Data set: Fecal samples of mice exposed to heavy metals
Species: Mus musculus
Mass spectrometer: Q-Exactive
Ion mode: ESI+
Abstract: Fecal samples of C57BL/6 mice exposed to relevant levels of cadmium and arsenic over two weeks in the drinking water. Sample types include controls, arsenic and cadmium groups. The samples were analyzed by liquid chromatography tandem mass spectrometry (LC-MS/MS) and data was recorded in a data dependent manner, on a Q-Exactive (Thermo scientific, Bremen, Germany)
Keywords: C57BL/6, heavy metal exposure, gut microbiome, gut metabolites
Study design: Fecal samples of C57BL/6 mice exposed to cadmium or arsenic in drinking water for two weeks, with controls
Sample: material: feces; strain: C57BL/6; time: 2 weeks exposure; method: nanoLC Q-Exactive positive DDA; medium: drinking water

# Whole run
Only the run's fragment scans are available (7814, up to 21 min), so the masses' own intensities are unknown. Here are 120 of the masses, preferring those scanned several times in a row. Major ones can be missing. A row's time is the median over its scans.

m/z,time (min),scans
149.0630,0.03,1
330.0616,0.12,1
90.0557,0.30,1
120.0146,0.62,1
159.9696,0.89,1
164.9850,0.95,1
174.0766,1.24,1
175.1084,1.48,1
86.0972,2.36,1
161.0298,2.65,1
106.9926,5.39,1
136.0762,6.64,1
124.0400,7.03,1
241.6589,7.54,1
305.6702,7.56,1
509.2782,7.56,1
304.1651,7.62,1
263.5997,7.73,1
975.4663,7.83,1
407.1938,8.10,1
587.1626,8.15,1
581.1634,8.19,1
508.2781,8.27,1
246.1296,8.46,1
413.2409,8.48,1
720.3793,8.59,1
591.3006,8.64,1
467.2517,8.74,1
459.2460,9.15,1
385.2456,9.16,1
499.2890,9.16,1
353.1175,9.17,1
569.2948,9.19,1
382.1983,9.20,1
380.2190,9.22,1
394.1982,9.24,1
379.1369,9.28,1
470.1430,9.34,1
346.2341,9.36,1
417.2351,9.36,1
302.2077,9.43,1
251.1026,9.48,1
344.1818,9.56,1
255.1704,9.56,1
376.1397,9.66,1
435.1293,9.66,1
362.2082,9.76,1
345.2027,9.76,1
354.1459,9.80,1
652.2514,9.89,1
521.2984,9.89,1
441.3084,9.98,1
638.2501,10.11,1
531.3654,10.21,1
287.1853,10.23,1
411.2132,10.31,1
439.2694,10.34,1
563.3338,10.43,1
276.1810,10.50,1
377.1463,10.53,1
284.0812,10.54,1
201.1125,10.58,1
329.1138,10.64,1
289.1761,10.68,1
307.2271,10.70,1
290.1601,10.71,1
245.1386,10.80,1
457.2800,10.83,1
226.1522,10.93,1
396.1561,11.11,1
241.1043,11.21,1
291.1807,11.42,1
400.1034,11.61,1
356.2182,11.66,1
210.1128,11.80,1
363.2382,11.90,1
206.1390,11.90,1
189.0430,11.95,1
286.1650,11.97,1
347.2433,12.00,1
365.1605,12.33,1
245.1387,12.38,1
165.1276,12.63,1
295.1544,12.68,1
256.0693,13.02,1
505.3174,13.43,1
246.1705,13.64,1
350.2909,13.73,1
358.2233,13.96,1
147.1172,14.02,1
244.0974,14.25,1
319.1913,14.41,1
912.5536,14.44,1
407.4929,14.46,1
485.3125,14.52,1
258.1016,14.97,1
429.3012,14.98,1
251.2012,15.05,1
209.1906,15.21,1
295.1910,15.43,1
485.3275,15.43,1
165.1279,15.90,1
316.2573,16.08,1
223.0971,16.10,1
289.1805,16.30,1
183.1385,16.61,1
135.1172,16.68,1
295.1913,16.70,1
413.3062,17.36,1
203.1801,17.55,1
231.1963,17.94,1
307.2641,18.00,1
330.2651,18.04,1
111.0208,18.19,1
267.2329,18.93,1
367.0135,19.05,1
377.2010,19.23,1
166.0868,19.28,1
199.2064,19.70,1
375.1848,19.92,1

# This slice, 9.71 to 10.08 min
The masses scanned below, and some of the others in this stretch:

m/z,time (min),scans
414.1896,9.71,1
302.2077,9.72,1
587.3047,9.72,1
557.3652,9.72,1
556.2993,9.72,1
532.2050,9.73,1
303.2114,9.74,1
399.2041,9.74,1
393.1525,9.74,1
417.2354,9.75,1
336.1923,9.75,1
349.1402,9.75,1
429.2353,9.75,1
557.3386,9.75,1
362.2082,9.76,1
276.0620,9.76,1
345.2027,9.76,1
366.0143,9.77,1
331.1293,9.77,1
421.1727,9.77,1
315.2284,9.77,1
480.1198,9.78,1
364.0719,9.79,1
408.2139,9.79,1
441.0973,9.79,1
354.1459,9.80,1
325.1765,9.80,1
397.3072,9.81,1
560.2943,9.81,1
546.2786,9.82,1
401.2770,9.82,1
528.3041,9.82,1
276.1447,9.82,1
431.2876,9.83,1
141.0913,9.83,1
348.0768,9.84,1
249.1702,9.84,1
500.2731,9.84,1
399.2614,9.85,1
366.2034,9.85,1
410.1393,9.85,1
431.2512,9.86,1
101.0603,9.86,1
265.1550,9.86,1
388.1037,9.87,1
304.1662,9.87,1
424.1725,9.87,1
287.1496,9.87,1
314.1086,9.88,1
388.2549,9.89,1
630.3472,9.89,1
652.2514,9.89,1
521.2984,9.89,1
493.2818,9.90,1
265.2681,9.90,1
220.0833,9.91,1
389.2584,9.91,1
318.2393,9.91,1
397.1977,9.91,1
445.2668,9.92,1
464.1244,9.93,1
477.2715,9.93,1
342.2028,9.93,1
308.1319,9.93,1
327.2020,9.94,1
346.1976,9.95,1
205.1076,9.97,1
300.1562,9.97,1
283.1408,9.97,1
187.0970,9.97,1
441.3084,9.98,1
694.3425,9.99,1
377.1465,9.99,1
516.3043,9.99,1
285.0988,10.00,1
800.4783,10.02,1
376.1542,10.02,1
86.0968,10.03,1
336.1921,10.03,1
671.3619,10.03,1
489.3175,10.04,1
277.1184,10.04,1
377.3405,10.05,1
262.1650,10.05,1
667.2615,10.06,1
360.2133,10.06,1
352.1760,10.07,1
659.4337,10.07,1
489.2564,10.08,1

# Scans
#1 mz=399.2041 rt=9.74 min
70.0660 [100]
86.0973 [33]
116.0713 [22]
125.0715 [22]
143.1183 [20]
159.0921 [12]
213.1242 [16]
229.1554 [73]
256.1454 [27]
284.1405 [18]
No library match. Formula candidates: C21H27N4O4+ 0.75. If right, neutral C21H26N4O4, [M+H]+. Assuming C21H27N4O4+: peaks explained: 284.1405 C16H18N3O2+, 256.1454 C15H18N3O+, 229.1554 C11H21N2O3+, 213.1242 C10H17N2O3+, 159.0921 C10H11N2+, 143.1183 C7H15N2O+, 125.0715 C6H9N2O+, 116.0713 C5H10NO2+, 86.0973 C5H12N+, 70.0660 C4H8N+.

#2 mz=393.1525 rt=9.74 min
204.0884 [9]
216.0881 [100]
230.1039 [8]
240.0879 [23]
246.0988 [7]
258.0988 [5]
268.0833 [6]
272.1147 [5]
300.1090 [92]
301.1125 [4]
[M+H]+ of C16H20N6O6; best candidate, uncertain: COC(=O)NC(C(=O)OC)C(O)Cc1c(C)nc2n(C)c3nc[nH]c3c(=O)n12.
Fragment ions: 300.1090 C11H16N4O6+•; 240.0879 C11H14NO5+ (C5H7N5O lost); 216.0881 C9H14NO5+ (C7H7N5O lost)
Ranked candidates for C16H20N6O6 [M+H]+: COC(=O)NC(C(=O)OC)C(O)Cc1c(C)nc2n(C)c3nc[nH]c3c(=O)n12, p=0.67; COC(=O)NC(CC(O)c1c(C)nc2n(C)c3nc[nH]c3c(=O)n12)C(=O)OC (in silico), p=0.03; not listed, p=0.30

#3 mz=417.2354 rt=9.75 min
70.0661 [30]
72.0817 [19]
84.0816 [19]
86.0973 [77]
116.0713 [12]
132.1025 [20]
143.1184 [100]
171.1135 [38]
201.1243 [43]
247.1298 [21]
Ion C18H33N4O7+, likely [M+H]+ of C18H32N4O7; structure open.
Fragment ions: 247.1298 C10H19N2O5+ (C8H14N2O2 lost); 201.1243 C9H17N2O3+; 171.1135 C8H15N2O2+; 143.1184 C7H15N2O+; 132.1025 C6H14NO2+; 116.0713 C5H10NO2+; 86.0973 C5H12N+; 84.0816 C5H10N+; 72.0817 C4H10N+; 70.0661 C4H8N+

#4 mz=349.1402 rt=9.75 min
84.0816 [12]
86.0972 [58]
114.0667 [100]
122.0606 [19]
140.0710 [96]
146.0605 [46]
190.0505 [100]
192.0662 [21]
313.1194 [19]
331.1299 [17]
Ion C17H21N2O6+, likely [M+H]+ of C17H20N2O6; structure open.
Fragment ions: 331.1299 C17H19N2O5+ (H2O lost); 313.1194 C17H17N2O4+ (2 H2O lost); 192.0662 C10H10NO3+ (C7H11NO3 lost); 190.0505 C10H8NO3+ (C7H13NO3 lost); 146.0605 C9H8NO+; 140.0710 C7H10NO2+; 122.0606 C7H8NO+; 86.0972 C5H12N+; 84.0816 C5H10N+

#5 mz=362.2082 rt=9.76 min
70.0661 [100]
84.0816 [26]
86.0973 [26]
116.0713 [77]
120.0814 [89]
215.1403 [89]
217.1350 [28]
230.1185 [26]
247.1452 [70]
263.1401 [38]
Best ion formula, uncertain: C19H28N3O4+.
Fragment ions: 263.1401 C14H19N2O3+ (C5H9NO lost); 247.1452 C14H19N2O2+ (C5H9NO2 lost); 230.1185 C14H16NO2+ (C5H12N2O2 lost); 217.1350 C13H17N2O+ (C6H11NO3 lost); 215.1403 C10H19N2O3+ (C9H9NO lost); 120.0814 C8H10N+; 116.0713 C5H10NO2+; 86.0973 C5H12N+; 84.0816 C5H10N+; 70.0661 C4H8N+

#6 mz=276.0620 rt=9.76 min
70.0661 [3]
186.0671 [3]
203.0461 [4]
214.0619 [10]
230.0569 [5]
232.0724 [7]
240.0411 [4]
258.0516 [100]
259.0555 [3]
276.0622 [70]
Ion C12H10N3O5+, likely [M+H]+ of C12H9N3O5; structure open.
Fragment ions: 276.0622 precursor; 258.0516 C12H8N3O4+ (H2O lost); 232.0724 C11H10N3O3+ (CO2 lost); 230.0569 C11H8N3O3+ (CH2O2 lost); 214.0619 C11H8N3O2+ (CH2O3 lost); 203.0461 C10H7N2O3+ (C2H3NO2 lost)

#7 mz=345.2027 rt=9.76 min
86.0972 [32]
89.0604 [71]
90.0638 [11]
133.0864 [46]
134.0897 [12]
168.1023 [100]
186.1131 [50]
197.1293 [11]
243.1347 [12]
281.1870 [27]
Ion C16H29N2O6+, likely [M+H]+ of C16H28N2O6; structure open.
Fragment ions: 281.1870 C15H25N2O3+ (CH2O2 + H2O lost); 243.1347 C11H19N2O4+ (C5H10O2 lost); 197.1293 C10H17N2O2+ (C6H12O4 lost); 186.1131 C9H16NO3+ (C7H13NO3 lost); 168.1023 C9H14NO2+ (C7H15NO4 lost); 133.0864 C6H13O3+; 89.0604 C4H9O2+; 86.0972 C5H12N+

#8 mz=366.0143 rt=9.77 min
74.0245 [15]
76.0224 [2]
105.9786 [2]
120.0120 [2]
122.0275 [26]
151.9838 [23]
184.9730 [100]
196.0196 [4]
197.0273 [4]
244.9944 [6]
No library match. Formula candidates: C15H13ClN3O2S2+ 0.82. Assuming C15H13ClN3O2S2+: assigned ions: 244.9944 C12H6ClN2S+, 184.9730 C7H5O2S2+, 151.9838 C3H6NO2S2+, 122.0275 C3H8NO2S+, 74.0245 C2H4NO2+.

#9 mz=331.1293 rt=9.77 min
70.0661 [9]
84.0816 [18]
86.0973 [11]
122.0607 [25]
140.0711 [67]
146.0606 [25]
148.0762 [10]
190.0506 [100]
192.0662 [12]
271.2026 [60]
Comes out with scan 4, and the two masses fit one molecule, C17H20N2O6, as [M+H]+ there and [M+H-H2O]+ here. That would make the ion C17H19N2O5+.
Fragment ions: 192.0662 C10H10NO3+ (C7H9NO2 lost); 190.0506 C10H8NO3+ (C7H11NO2 lost); 148.0762 C9H10NO+ (C8H9NO4 lost); 146.0606 C9H8NO+ (C8H11NO4 lost); 140.0711 C7H10NO2+ (C10H9NO3 lost); 122.0607 C7H8NO+; 86.0973 C5H12N+; 84.0816 C5H10N+; 70.0661 C4H8N+

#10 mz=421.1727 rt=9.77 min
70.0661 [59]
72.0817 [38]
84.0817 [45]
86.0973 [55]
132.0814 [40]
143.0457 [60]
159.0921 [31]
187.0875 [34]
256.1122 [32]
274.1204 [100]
[M+H]+ of C19H24N4O7; probably CC(O)C(NC(=O)C(Cc1c[nH]c2ccccc12)NC(=O)C(N)CC(=O)O)C(=O)O or a near isomer.
Fragment ions: 274.1204 C14H16N3O3+ (C5H9NO4 lost); 256.1122 C16H16O3+•; 187.0875 C11H11N2O+; 159.0921 C10H11N2+; 143.0457 C5H7N2O3+; 132.0814 C9H10N+; 86.0973 C5H12N+; 84.0817 C5H10N+; 72.0817 C4H10N+; 70.0661 C4H8N+

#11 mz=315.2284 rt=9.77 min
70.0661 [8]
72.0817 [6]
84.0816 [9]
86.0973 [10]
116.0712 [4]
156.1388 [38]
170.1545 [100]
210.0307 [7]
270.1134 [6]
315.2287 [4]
Ion C16H31N2O4+, likely [M+H]+ of C16H30N2O4; structure open.
Fragment ions: 315.2287 precursor; 170.1545 C10H20NO+ (C6H11NO3 lost); 156.1388 C9H18NO+ (C7H13NO3 lost); 116.0712 C5H10NO2+ (C11H21NO2 lost); 86.0973 C5H12N+; 84.0816 C5H10N+; 72.0817 C4H10N+; 70.0661 C4H8N+

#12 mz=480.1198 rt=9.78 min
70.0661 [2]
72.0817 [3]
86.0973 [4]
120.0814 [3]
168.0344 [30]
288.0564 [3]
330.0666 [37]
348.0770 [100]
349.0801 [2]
Best ion formula, uncertain: C19H22N5O8S+.

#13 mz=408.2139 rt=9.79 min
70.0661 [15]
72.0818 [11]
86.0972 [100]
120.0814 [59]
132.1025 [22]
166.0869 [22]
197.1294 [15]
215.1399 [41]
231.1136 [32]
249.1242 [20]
Ion C20H30N3O6+, likely [M+H]+ of C20H29N3O6; structure open.
Fragment ions: 249.1242 C13H17N2O3+ (C7H13NO3 lost); 231.1136 C13H15N2O2+ (C7H15NO4 lost); 215.1399 C10H19N2O3+ (C10H11NO3 lost); 197.1294 C10H17N2O2+; 166.0869 C9H12NO2+; 132.1025 C6H14NO2+; 120.0814 C8H10N+; 86.0972 C5H12N+; 72.0818 C4H10N+; 70.0661 C4H8N+
Ranked candidates for C20H29N3O6 [M+H]+: Glu-Phe-Ile, CCC(C)C(NC(=O)C(Cc1ccccc1)NC(=O)C(N)CCC(=O)O)C(=O)O, p=0.10; Glu-Ile-Phe, CCC(C)C(NC(=O)C(N)CCC(=O)O)C(=O)NC(Cc1ccccc1)C(=O)O, p=0.07; not listed, p=0.83

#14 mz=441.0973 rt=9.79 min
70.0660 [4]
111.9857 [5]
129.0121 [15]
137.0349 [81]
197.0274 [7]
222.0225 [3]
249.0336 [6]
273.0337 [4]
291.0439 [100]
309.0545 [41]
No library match. Formula candidates: C18H21N2O9S+ 0.53. If right, neutral C18H20N2O9S, [M+H]+. Assuming C18H21N2O9S+: peaks explained: 309.0545 C13H13N2O5S+, 291.0439 C13H11N2O4S+, 249.0336 C11H9N2O3S+, 197.0274 C9H9O3S+, 137.0349 C6H5N2O2+, 129.0121 C4H5N2OS+, 111.9857 C4H2NOS+. Precursor loses C5H8O4 to 309.0545.

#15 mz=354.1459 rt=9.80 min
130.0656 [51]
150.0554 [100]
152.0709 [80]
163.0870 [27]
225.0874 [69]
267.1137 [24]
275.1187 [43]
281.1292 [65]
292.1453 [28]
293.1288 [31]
Ion C19H20N3O4+, likely [M+H]+ of C19H19N3O4; structure open.
Fragment ions: 293.1288 C18H17N2O2+ (CH3NO2 lost); 292.1453 C18H18N3O+ (CH2O3 lost); 281.1292 C17H17N2O2+ (C2H3NO2 lost); 275.1187 C18H15N2O+ (CH5NO3 lost); 267.1137 C16H15N2O2+ (C3H5NO2 lost); 225.0874 C10H13N2O4+ (C9H7N lost); 163.0870 C9H11N2O+ (C10H9NO3 lost); 152.0709 C8H10NO2+; 150.0554 C8H8NO2+; 130.0656 C9H8N+
Ranked candidates for C19H19N3O4 [M+H]+: Cc1ncc(CO)c(C2NC(C(=O)O)Cc3c2[nH]c2ccccc32)c1O, p=0.46; Cc1ncc(CO)c(C=NC(Cc2c[nH]c3ccccc23)C(=O)O)c1O, p=0.09; O=C(O)C1=CC(=CC=NC(Cc2c[nH]c3ccccc23)C(=O)O)CCN1, p=0.03; not listed, p=0.42

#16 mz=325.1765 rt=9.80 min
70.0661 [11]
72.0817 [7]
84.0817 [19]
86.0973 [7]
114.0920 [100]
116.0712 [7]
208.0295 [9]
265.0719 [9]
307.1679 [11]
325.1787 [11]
Best ion formula, uncertain: C16H25N2O5+.
Fragment ions: 325.1787 precursor; 307.1679 C16H23N2O4+ (H2O lost); 116.0712 C5H10NO2+; 114.0920 C6H12NO+; 86.0973 C5H12N+; 84.0817 C5H10N+; 72.0817 C4H10N+; 70.0661 C4H8N+

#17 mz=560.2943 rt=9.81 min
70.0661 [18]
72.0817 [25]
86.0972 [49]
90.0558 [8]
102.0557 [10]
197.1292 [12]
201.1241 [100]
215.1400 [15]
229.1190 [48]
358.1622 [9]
Ion C24H42N5O10+, likely [M+H]+ of C24H41N5O10; structure open.
Fragment ions: 358.1622 C15H24N3O7+; 229.1190 C10H17N2O4+; 215.1400 C10H19N2O3+; 201.1241 C9H17N2O3+; 197.1292 C10H17N2O2+; 102.0557 C4H8NO2+; 90.0558 C3H8NO2+; 86.0972 C5H12N+; 72.0817 C4H10N+; 70.0661 C4H8N+

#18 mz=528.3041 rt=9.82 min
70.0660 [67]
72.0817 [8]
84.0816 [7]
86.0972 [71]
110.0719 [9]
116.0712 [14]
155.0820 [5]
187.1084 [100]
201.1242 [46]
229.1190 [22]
Composition C24H42N5O8+; not identified further. Class: Polypeptides.
Fragment ions: 229.1190 C10H17N2O4+; 201.1242 C9H17N2O3+; 187.1084 C8H15N2O3+; 155.0820 C7H11N2O2+; 116.0712 C5H10NO2+; 110.0719 C5H8N3+; 86.0972 C5H12N+; 84.0816 C5H10N+; 72.0817 C4H10N+; 70.0660 C4H8N+

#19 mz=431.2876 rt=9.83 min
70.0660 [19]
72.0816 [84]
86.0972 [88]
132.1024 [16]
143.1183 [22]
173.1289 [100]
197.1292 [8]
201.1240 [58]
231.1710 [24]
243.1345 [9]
Best ion formula, uncertain: C20H39N4O6+.
Fragment ions: 243.1345 C11H19N2O4+ (C9H20N2O2 lost); 231.1710 C11H23N2O3+; 201.1240 C9H17N2O3+; 197.1292 C10H17N2O2+; 173.1289 C8H17N2O2+; 143.1183 C7H15N2O+; 132.1024 C6H14NO2+; 86.0972 C5H12N+; 72.0816 C4H10N+; 70.0660 C4H8N+

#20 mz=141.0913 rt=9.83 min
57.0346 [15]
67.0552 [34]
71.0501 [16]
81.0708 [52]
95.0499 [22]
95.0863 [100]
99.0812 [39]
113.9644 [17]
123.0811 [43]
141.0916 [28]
Composition C8H13O2+; not identified further.
Fragment ions: 141.0916 precursor; 123.0811 C8H11O+ (H2O lost); 99.0812 C6H11O+ (C2H2O lost); 95.0863 C7H11+ (CH2O2 lost); 95.0499 C6H7O+ (C2H6O lost); 81.0708 C6H9+ (C2H4O2 lost); 71.0501 C4H7O+ (C4H6O lost); 67.0552 C5H7+ (C3H6O2 lost); 57.0346 C3H5O+ (C5H8O lost)

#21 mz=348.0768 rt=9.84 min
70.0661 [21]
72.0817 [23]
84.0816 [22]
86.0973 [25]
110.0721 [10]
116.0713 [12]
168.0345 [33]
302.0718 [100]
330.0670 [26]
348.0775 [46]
Best ion formula, uncertain: C15H20Cl2NO4+.
Fragment ions: 348.0775 precursor; 330.0670 C15H18Cl2NO3+ (H2O lost); 302.0718 C14H18Cl2NO2+ (CH2O2 lost); 168.0345 C6H12Cl2N+ (C9H8O4 lost); 116.0713 C5H10NO2+; 86.0973 C5H12N+; 84.0816 C5H10N+; 72.0817 C4H10N+; 70.0661 C4H8N+

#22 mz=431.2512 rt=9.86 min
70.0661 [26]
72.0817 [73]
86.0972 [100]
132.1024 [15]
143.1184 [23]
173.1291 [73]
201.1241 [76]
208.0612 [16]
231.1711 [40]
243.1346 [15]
Ion C19H35N4O7+, likely [M+H]+ of C19H34N4O7; structure open.
Fragment ions: 243.1346 C11H19N2O4+ (C8H16N2O3 lost); 231.1711 C11H23N2O3+; 208.0612 C10H10NO4+; 201.1241 C9H17N2O3+; 173.1291 C8H17N2O2+; 143.1184 C7H15N2O+; 132.1024 C6H14NO2+; 86.0972 C5H12N+; 72.0817 C4H10N+; 70.0661 C4H8N+

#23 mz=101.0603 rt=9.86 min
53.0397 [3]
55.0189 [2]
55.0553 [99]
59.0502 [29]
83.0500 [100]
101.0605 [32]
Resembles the [M+H]+ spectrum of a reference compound (Cc1cc(O)c(C)o1, m/z 113.0597); the precursor differs by -C. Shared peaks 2, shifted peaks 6. Formula C5H8O2, [M+H]+. The formula is firmer than the structure.
Fragment ions: 101.0605 precursor; 83.0500 C5H7O+ (H2O lost); 59.0502 C3H7O+ (C2H2O lost); 55.0553 C4H7+ (CH2O2 lost); 55.0189 C3H3O+ (C2H6O lost); 53.0397 C4H5+ (CH4O2 lost)

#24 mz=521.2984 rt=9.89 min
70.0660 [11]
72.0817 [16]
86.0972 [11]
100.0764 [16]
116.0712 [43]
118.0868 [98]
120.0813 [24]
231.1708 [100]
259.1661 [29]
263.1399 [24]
Composition C26H41N4O7+; not identified further.
Fragment ions: 263.1399 C14H19N2O3+; 259.1661 C12H23N2O4+; 231.1708 C11H23N2O3+; 120.0813 C8H10N+; 118.0868 C5H12NO2+; 116.0712 C5H10NO2+; 100.0764 C5H10NO+; 86.0972 C5H12N+; 72.0817 C4H10N+; 70.0660 C4H8N+

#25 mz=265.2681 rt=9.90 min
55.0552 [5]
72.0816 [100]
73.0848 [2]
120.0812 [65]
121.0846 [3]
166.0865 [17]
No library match. No formula scored well.

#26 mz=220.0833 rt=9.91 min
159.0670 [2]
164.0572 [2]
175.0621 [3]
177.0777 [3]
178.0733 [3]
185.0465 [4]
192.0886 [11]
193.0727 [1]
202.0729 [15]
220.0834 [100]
[M+H]+ of C9H9N5O2; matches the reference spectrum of CCC(=O)c1cnc2[nH]c(N)nc(=O)c2n1.
Fragment ions: 220.0834 precursor; 202.0729 C9H8N5O+ (H2O lost); 193.0727 C8H9N4O2+ (HCN lost); 192.0886 C8H10N5O+ (CO lost); 185.0465 C9H5N4O+ (H2O + NH3 lost); 178.0733 C7H8N5O+ (C2H2O lost); 177.0777 C8H9N4O+ (HNCO lost); 175.0621 C8H7N4O+ (CH3NO lost); 164.0572 C6H6N5O+ (piece *c1cnc2[nH]c(N)nc(=O)c2n1); 159.0670 C8H7N4+ (CH3NO2 lost)

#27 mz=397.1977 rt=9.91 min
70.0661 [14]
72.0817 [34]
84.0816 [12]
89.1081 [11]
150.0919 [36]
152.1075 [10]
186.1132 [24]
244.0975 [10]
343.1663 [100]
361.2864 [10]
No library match. Formula candidates: C19H29N2O7+ 0.65. If right, neutral C19H28N2O7, [M+H]+. Assuming C19H29N2O7+: fragments: 343.1663 C19H23N2O4+, 186.1132 C9H16NO3+, 152.1075 C9H14NO+, 150.0919 C9H12NO+, 89.1081 C4H13N2+, 84.0816 C5H10N+, 72.0817 C4H10N+, 70.0661 C4H8N+. Precursor loses 3 H2O to 343.1663.

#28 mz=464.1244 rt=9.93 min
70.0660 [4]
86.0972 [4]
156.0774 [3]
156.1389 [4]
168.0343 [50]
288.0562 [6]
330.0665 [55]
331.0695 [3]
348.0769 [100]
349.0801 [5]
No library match. No formula scored well.

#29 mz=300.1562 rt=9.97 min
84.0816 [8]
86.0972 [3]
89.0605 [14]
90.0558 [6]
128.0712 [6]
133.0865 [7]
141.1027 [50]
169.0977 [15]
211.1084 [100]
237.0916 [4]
Ion C13H22N3O5+, likely [M+H]+ of C13H21N3O5; structure open.
Fragment ions: 211.1084 C10H15N2O3+ (C3H7NO2 lost); 169.0977 C8H13N2O2+ (C5H9NO3 lost); 141.1027 C7H13N2O+ (C6H9NO4 lost); 133.0865 C6H13O3+ (C7H9N3O2 lost); 128.0712 C6H10NO2+ (C7H12N2O3 lost); 90.0558 C3H8NO2+; 89.0605 C4H9O2+; 84.0816 C5H10N+

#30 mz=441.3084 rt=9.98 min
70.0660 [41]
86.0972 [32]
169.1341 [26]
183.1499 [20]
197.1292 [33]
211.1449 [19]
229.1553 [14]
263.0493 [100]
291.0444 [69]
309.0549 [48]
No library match. No formula scored well. Fragments with one fitting formula: 86.0972 C5H12N+, 70.0660 C4H8N+. Possible markers: 86.0972 (leucine or isoleucine immonium), 70.0660 (proline immonium).

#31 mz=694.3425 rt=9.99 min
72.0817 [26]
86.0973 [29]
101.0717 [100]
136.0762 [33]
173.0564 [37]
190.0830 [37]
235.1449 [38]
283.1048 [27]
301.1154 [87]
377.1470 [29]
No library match. No formula scored well. Fragments with one fitting formula: 173.0564 C6H9N2O4+, 101.0717 C4H9N2O+, 86.0973 C5H12N+, 72.0817 C4H10N+. Possible markers: 86.0973 (leucine or isoleucine immonium).

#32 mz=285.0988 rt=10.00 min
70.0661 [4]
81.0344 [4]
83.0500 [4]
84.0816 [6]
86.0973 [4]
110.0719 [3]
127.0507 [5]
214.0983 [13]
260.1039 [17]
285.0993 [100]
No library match. No formula scored well. Fragments with one fitting formula: 127.0507 C5H7N2O2+, 110.0719 C5H8N3+, 86.0973 C5H12N+, 84.0816 C5H10N+, 83.0500 C5H7O+, 81.0344 C5H5O+, 70.0661 C4H8N+. Possible markers: 110.0719 (histidine immonium), 86.0973 (leucine or isoleucine immonium), 84.0816 (lysine or pipecolate immonium).

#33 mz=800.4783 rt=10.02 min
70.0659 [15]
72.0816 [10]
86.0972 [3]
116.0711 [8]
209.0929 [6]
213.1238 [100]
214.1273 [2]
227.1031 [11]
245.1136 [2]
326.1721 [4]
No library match. No formula scored well. Fragments with one fitting formula: 116.0711 C5H10NO2+, 72.0816 C4H10N+, 70.0659 C4H8N+.

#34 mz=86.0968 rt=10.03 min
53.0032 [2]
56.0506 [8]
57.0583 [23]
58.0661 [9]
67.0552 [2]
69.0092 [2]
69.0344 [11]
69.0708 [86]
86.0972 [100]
Best ion formula, uncertain: C5H12N+. May be an in-source fragment.
Fragment ions: 86.0972 precursor; 69.0708 C5H9+ (NH3 lost); 58.0661 C3H8N+ (C2H4 lost); 56.0506 C3H6N+ (C2H6 lost)

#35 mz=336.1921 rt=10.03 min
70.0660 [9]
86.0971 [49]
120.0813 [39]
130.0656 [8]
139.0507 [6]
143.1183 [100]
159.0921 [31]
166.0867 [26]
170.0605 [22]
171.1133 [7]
Ion C17H26N3O4+, likely [M+H]+ of C17H25N3O4; structure open.
Fragment ions: 171.1133 C8H15N2O2+ (C9H11NO2 lost); 170.0605 C11H8NO+; 166.0867 C9H12NO2+ (C8H14N2O2 lost); 159.0921 C10H11N2+ (C7H15NO4 lost); 143.1183 C7H15N2O+ (C10H11NO3 lost); 139.0507 C6H7N2O2+ (C11H19NO2 lost); 130.0656 C9H8N+; 120.0813 C8H10N+; 86.0971 C5H12N+; 70.0660 C4H8N+

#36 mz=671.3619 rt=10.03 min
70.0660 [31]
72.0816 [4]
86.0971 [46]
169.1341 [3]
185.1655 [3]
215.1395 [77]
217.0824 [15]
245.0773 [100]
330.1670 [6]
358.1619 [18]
Composition C30H51N6O11+; not identified further. Class: Polypeptides.
Fragment ions: 330.1670 C14H24N3O6+; 245.0773 C9H13N2O6+; 217.0824 C8H13N2O5+; 215.1395 C10H19N2O3+; 86.0971 C5H12N+; 72.0816 C4H10N+; 70.0660 C4H8N+

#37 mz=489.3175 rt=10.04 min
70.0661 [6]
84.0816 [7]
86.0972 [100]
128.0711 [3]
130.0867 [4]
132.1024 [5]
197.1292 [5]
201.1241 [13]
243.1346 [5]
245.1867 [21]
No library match. Formula candidates: C24H45N2O8+ 0.30. Fragments with one fitting formula: 86.0972 C5H12N+, 84.0816 C5H10N+, 70.0661 C4H8N+. Possible markers: 86.0972 (leucine or isoleucine immonium).

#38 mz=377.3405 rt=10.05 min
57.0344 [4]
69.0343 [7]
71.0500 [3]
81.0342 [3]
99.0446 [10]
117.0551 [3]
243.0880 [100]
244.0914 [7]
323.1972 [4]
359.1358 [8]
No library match. No formula scored well. Fragments with one fitting formula: 99.0446 C5H7O2+, 69.0343 C4H5O+.

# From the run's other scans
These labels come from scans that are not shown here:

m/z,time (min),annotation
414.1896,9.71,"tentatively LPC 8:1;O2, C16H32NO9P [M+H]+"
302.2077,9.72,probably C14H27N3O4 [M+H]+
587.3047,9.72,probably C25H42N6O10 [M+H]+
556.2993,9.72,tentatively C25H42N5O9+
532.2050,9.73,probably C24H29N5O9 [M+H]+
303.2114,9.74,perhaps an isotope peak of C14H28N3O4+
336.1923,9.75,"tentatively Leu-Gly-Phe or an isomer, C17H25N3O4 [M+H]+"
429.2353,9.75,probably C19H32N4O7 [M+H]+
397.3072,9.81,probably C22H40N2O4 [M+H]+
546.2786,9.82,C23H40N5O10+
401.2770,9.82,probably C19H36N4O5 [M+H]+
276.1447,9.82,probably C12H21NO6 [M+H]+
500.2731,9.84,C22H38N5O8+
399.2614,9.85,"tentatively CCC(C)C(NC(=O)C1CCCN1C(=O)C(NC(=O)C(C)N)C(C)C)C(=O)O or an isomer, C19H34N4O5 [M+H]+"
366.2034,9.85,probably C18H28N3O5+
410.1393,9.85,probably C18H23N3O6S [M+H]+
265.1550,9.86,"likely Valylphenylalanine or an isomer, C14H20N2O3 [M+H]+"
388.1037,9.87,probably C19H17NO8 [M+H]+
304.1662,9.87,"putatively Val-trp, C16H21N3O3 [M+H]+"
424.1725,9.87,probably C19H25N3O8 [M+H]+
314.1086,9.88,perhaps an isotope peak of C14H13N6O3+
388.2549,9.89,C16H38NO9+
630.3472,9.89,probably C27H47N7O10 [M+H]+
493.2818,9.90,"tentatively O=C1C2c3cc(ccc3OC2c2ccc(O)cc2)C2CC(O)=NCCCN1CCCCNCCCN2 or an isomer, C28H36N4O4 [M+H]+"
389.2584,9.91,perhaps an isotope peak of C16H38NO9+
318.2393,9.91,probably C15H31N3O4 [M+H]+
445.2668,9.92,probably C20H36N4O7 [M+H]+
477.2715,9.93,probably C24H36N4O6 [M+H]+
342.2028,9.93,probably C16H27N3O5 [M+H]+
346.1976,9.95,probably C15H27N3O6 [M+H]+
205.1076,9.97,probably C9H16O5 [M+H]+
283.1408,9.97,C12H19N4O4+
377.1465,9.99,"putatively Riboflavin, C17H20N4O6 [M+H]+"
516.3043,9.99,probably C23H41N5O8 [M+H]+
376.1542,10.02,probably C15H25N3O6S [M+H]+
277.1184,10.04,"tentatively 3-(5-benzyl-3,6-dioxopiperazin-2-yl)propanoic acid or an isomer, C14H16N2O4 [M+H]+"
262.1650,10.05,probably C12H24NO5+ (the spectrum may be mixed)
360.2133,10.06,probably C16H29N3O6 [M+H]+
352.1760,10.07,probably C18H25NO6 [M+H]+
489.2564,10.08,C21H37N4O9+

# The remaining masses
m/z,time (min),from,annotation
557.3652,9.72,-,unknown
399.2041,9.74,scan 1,unknown
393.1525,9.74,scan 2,"tentatively COC(=O)NC(C(=O)OC)C(O)Cc1c(C)nc2n(C)c3nc[nH]c3c(=O)n12, C16H20N6O6 [M+H]+"
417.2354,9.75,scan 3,probably C18H32N4O7 [M+H]+
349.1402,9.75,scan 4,probably C17H20N2O6 [M+H]+
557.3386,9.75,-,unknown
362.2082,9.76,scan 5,tentatively C19H28N3O4+
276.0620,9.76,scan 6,probably C12H9N3O5 [M+H]+
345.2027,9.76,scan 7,probably C16H28N2O6 [M+H]+
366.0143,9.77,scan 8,unknown
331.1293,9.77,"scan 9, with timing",probably [M+H-H2O]+ of the molecule that gives 349.1402 (C17H20N2O6)
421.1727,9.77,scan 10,"likely CC(O)C(NC(=O)C(Cc1c[nH]c2ccccc12)NC(=O)C(N)CC(=O)O)C(=O)O or an isomer, C19H24N4O7 [M+H]+"
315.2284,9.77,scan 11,probably C16H30N2O4 [M+H]+
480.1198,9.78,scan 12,tentatively C19H22N5O8S+
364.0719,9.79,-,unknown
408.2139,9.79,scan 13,probably C20H29N3O6 [M+H]+
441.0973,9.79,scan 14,unknown
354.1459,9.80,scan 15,probably C19H19N3O4 [M+H]+
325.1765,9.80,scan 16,tentatively C16H25N2O5+
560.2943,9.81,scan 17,probably C24H41N5O10 [M+H]+
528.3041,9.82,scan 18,C24H42N5O8+
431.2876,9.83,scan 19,tentatively C20H39N4O6+
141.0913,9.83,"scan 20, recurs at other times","C8H13O2+ (perhaps background, or a peak's tail)"
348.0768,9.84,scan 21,tentatively C15H20Cl2NO4+
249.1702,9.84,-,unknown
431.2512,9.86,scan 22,probably C19H34N4O7 [M+H]+
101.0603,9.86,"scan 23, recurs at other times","probably C5H8O2 [M+H]+ (perhaps background, or a peak's tail)"
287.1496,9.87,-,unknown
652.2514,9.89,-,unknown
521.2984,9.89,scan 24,C26H41N4O7+
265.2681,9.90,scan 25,unknown
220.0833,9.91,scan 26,"putatively CCC(=O)c1cnc2[nH]c(N)nc(=O)c2n1, C9H9N5O2 [M+H]+"
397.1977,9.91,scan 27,unknown
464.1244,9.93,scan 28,unknown
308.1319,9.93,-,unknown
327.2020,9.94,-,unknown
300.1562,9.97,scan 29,probably C13H21N3O5 [M+H]+
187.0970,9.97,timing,probably [M+H-H2O]+ of the molecule that gives 205.1076 (C9H16O5)
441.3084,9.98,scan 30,unknown
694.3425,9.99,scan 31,unknown
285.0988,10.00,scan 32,unknown
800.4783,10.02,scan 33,unknown
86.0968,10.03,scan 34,tentatively C5H12N+
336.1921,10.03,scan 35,probably C17H25N3O4 [M+H]+
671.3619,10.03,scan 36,C30H51N6O11+
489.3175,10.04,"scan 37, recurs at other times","unknown (perhaps background, or a peak's tail)"
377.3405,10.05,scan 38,unknown
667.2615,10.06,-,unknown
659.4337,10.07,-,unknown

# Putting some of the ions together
- At 9.75 min, 2 masses probably come from one molecule, C17H20N2O6: 349.1402 [M+H]+ and 331.1293 [M+H-H2O]+.
- At 9.97 min, 2 masses probably come from one molecule, C9H16O5: 205.1076 [M+H]+ and 187.0970 [M+H-H2O]+.